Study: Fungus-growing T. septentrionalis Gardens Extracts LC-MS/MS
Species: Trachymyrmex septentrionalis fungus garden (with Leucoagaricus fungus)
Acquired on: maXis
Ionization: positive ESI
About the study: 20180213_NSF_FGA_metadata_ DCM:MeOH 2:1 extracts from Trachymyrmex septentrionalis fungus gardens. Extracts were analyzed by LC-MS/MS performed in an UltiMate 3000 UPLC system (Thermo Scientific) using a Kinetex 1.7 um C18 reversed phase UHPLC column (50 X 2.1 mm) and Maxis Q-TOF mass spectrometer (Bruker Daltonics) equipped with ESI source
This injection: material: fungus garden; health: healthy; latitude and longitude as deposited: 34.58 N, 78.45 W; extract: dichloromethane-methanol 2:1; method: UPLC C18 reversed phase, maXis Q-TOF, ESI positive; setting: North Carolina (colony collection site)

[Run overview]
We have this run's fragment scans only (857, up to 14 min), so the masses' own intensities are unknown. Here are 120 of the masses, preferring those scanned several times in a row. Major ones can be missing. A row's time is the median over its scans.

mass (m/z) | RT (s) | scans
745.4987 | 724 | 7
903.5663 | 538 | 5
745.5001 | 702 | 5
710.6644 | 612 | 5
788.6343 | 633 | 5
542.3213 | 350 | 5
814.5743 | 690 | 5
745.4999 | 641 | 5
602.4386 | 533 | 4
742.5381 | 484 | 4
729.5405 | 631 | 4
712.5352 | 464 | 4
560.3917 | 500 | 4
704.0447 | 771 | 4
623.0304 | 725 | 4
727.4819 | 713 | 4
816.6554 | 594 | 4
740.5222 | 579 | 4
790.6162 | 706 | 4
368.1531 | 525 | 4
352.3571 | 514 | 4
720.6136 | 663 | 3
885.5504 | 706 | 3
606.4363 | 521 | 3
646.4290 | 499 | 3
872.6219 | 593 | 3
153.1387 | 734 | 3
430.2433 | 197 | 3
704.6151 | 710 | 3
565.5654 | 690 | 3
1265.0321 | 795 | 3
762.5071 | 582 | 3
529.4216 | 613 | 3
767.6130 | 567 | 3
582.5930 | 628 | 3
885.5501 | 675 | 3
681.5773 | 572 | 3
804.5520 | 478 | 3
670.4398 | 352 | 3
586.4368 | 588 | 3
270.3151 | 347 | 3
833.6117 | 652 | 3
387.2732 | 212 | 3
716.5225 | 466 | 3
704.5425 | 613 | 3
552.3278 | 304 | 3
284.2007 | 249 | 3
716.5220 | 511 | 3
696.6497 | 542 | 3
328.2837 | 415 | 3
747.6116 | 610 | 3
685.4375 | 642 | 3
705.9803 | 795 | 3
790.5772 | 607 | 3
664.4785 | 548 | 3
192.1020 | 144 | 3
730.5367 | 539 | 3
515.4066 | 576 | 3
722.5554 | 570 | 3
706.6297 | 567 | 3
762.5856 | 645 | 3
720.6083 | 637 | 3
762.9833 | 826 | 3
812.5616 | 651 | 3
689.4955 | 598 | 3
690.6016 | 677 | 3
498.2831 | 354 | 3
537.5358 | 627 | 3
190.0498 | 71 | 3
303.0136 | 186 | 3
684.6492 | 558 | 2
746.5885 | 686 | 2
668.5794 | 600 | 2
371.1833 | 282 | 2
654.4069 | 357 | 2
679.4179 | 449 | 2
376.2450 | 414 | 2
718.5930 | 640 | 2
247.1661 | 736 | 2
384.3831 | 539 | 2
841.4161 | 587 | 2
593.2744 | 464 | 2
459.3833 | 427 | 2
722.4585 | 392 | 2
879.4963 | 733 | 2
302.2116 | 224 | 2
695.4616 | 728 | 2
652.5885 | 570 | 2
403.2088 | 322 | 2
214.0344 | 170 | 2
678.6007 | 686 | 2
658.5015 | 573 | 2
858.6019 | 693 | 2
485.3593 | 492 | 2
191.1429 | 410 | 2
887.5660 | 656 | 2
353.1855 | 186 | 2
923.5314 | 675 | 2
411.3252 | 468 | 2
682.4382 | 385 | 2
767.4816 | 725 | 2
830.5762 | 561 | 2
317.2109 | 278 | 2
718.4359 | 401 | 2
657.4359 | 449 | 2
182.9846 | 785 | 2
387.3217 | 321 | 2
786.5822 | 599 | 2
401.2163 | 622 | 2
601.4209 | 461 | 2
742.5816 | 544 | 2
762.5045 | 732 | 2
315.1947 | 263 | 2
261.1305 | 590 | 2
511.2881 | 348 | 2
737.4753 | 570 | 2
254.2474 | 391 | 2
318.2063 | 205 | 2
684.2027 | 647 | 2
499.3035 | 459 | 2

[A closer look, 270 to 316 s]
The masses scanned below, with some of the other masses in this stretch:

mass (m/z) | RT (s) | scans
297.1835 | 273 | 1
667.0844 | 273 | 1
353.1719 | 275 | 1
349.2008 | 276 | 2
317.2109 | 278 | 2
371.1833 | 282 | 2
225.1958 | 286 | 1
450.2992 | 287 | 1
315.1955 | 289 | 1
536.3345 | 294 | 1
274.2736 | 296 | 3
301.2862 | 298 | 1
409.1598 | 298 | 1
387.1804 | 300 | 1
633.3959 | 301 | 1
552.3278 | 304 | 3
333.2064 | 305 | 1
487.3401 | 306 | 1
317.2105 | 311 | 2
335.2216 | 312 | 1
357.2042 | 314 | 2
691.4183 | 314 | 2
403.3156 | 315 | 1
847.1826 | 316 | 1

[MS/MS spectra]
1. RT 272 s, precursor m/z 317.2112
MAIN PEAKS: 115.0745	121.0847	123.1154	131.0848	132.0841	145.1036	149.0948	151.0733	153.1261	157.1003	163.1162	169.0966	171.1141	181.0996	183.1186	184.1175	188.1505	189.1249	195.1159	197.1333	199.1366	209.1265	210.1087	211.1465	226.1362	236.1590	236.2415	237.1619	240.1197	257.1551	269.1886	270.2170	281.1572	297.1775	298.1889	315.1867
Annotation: Composition C20H29O3+; not identified further. Some main peaks are unassigned, so the spectrum may be mixed.

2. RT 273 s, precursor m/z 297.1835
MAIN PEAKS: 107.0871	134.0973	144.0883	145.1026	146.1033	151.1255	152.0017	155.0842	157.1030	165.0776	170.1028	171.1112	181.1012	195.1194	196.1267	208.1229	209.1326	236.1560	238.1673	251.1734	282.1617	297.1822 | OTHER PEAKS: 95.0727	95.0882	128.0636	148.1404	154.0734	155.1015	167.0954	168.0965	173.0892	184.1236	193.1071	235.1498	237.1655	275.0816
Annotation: Composition C20H25O2+; not identified further. This scan alone may not settle the call. Some main peaks are unassigned, so the spectrum may be mixed.

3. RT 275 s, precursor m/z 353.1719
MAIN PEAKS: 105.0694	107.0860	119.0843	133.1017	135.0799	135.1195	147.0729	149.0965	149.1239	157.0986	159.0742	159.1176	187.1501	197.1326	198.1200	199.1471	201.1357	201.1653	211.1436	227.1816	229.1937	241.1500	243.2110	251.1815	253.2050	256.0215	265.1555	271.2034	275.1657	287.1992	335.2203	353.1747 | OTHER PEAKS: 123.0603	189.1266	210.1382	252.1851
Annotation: Best ion formula, uncertain: C20H26NaO4+. This scan alone may not settle the call.

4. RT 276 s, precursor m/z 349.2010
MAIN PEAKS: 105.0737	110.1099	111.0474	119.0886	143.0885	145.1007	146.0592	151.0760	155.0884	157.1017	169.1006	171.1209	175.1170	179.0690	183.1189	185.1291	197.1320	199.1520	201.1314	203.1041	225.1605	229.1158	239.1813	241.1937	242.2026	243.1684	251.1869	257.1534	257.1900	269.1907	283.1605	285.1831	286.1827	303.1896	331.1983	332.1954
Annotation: C20H29O5+; most likely C20H28O5 as [M+H]+. No structure assigned. Some main peaks are unassigned, so the spectrum may be mixed.

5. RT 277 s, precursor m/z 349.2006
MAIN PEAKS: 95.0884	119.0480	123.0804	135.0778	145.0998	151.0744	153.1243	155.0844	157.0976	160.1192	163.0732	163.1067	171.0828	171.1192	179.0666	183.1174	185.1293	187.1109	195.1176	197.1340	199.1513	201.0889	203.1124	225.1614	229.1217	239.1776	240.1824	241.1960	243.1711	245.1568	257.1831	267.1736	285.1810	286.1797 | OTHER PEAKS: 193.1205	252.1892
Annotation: C20H29O5+; most likely C20H28O5 as [M+H]+. No structure assigned. Some main peaks are unassigned, so the spectrum may be mixed.

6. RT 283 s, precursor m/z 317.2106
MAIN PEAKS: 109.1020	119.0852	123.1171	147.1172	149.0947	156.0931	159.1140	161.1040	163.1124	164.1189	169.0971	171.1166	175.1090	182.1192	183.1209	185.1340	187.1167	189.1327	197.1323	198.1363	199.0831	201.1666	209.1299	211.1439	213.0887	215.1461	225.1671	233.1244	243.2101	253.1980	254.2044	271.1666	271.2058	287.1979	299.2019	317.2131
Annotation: C20H29O3+; most likely C20H28O3 as [M+H]+. No structure assigned. Some main peaks are unassigned, so the spectrum may be mixed.

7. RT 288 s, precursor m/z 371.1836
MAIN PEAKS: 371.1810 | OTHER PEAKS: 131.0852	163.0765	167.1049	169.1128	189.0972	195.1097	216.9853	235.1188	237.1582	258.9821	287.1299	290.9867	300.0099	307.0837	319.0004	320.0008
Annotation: Composition C20H28NaO5+; not identified further. Another ion of the same compound would help confirm this.

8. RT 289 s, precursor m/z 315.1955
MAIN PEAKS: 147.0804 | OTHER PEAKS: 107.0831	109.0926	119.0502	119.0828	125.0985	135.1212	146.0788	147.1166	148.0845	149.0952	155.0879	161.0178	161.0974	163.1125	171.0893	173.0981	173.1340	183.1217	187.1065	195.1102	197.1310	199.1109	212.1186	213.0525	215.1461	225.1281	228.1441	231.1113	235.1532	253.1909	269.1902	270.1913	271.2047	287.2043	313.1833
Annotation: C20H27O3+; most likely C20H26O3 as [M+H]+. No structure assigned.
Annotated peaks:
  m/z 119.0502 C8H7O+ (C12H20O2 lost)
  m/z 147.0804 C10H11O+ (C10H16O2 lost)
  m/z 147.1166 C11H15+ (C9H12O3 lost)
  m/z 161.0974 C11H13O+ (C9H14O2 lost)
  m/z 199.1109 C14H15O+ (C6H12O2 lost)
  m/z 225.1281 C16H17O+ (C4H10O2 lost)
  m/z 269.1902 C19H25O+ (CH2O2 lost)
  m/z 271.2047 C19H27O+ (CO2 lost)

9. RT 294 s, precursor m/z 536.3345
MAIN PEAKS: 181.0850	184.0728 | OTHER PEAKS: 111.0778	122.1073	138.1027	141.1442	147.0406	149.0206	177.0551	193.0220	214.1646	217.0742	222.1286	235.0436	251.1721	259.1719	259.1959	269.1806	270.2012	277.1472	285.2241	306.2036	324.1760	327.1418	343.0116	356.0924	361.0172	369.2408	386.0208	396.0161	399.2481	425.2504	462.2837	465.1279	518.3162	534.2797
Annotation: Best ion formula, uncertain: C26H51NO8P+. Likely class: Glycerophospholipids.
Annotated peaks:
  m/z 177.0551 C10H9O3+
  m/z 181.0850 C10H13O3+
  m/z 184.0728 C5H15NO4P+
  m/z 217.0742 C12H11NO3+•
  m/z 222.1286 C16H16N+
  m/z 399.2481 C18H40O7P+ (C8H11NO lost)

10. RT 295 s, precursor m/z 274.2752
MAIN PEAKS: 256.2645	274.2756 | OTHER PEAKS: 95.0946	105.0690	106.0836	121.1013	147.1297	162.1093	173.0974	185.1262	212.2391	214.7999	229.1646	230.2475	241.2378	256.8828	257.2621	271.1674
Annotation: Best ion formula, uncertain: C16H36NO2+.
Annotated peaks:
  m/z 121.1013 C9H13+
  m/z 212.2391 C14H30N+ (C2H6O2 lost)
  m/z 230.2475 C14H32NO+ (C2H4O lost)
  m/z 256.2645 C16H34NO+ (H2O lost)
  m/z 274.2756 C16H36NO2+ precursor

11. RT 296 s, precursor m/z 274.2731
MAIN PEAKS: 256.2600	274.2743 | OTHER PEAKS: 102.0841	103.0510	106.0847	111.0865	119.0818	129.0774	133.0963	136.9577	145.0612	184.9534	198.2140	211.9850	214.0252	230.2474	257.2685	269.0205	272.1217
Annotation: Best ion formula, uncertain: C16H36NO2+.

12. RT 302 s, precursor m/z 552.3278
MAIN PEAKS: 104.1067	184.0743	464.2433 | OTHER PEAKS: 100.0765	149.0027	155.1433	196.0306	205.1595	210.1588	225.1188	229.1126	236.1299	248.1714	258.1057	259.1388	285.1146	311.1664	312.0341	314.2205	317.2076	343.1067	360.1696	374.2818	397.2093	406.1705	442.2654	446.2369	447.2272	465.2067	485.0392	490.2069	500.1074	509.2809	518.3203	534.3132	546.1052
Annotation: Best ion formula, uncertain: C26H51NO9P+.
Annotated peaks:
  m/z 100.0765 C5H10NO+
  m/z 104.1067 C5H14NO+
  m/z 155.1433 C10H19O+
  m/z 184.0743 C5H15NO4P+
  m/z 205.1595 C14H21O+
  m/z 236.1299 C13H18NO3+
  m/z 374.2818 C20H41NO3P+ (C6H10O6 lost)
  m/z 464.2433 C21H39NO8P+ (C5H12O lost)

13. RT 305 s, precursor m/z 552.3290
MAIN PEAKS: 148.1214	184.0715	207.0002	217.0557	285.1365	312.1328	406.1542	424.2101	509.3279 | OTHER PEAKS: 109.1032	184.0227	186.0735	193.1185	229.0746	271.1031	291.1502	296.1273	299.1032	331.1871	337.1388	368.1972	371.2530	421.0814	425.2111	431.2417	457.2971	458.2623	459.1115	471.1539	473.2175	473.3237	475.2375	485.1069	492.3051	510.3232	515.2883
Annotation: Best ion formula, uncertain: C26H51NO9P+. This scan alone may not settle the call.

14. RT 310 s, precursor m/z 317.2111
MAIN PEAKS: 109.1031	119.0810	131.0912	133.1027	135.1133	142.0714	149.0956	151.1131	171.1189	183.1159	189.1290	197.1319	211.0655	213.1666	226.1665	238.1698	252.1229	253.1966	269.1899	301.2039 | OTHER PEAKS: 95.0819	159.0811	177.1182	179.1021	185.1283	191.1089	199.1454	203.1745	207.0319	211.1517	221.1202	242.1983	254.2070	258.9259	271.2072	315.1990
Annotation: C20H29O3+; most likely C20H28O3 as [M+H]+. No structure assigned. Some main peaks are unassigned, so the spectrum may be mixed.

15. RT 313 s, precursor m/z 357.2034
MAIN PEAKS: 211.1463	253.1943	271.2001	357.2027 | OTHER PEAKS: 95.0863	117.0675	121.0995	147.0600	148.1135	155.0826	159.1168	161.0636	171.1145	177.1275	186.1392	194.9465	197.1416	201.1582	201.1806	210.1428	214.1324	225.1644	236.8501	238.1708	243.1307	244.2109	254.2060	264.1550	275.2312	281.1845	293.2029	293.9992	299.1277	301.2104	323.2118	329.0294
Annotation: C20H30NaO4+; most likely C20H30O4 as [M+Na]+. No structure assigned. Another ion of the same compound would help confirm this.
Annotated peaks:
  m/z 95.0863 C7H11+
  m/z 159.1168 C12H15+ (C8H15NaO4 lost)
  m/z 177.1275 C12H17O+ (C8H13NaO3 lost)
  m/z 214.1324 C13H19NaO+•
  m/z 225.1644 C17H21+
  m/z 299.1277 C16H20NaO4+ (C4H10 lost)
  m/z 357.2027 C20H30NaO4+ precursor

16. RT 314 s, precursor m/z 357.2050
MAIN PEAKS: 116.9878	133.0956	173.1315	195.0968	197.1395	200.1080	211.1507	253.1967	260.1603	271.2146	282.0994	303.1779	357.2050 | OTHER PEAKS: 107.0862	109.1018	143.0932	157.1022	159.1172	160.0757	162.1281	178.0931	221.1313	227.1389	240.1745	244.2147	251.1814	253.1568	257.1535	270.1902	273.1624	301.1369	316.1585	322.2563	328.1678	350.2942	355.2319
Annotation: Composition C20H30NaO4+; not identified further. Another ion of the same compound would help confirm this. Some main peaks are unassigned, so the spectrum may be mixed.

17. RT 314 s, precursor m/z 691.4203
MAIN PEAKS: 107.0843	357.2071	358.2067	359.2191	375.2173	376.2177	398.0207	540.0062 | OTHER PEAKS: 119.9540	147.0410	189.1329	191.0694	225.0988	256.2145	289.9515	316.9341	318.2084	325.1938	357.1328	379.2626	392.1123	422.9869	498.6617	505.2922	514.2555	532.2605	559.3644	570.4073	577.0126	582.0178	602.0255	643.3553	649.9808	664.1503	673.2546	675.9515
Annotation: Appears at about the same time as scan 15, and the two masses fit one molecule, C20H30O4, as [M+Na]+ there and [2M+Na]+ here. That would make the ion C40H60NaO8+.
Annotated peaks:
  m/z 147.0410 C7H8NaO2+
  m/z 225.0988 C8H17O7+
  m/z 357.2071 C22H29O4+

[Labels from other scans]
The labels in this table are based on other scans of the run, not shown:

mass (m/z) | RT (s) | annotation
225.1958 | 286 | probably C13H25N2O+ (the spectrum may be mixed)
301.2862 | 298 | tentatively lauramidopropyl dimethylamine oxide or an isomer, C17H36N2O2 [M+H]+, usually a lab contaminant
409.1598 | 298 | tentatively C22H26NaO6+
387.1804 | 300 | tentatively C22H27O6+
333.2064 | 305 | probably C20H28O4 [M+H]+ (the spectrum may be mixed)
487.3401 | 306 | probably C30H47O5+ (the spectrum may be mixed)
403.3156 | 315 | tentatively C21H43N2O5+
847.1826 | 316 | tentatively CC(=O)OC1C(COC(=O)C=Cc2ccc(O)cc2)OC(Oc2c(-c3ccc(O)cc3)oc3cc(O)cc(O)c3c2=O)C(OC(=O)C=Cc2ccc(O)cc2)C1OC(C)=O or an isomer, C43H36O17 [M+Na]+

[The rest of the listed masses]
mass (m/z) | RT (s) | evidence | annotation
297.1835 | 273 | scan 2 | probably C20H25O2+ (the spectrum may be mixed)
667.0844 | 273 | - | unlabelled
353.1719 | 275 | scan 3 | tentatively C20H26NaO4+
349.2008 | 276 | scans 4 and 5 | probably C20H28O5 [M+H]+ (the spectrum may be mixed)
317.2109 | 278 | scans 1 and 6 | probably C20H28O3 [M+H]+ (the spectrum may be mixed)
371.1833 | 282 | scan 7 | probably C20H28NaO5+
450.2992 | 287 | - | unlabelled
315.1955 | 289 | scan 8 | probably C20H26O3 [M+H]+
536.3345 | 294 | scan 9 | tentatively C26H51NO8P+
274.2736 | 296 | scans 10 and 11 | tentatively C16H36NO2+
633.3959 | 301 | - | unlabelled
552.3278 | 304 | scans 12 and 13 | tentatively C26H51NO9P+
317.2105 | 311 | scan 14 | probably C20H28O3 [M+H]+ (the spectrum may be mixed)
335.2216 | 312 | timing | probably [M+H]+ of the molecule that gives 357.2042 (C20H30O4)
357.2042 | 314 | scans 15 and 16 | probably C20H30O4 [M+Na]+
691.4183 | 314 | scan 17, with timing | probably [2M+Na]+ of the molecule that gives 357.2042 (C20H30O4)

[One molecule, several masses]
- At 314 s, 3 masses probably come from one molecule, C20H30O4: 357.2042 [M+Na]+, 335.2216 [M+H]+ and 691.4183 [2M+Na]+.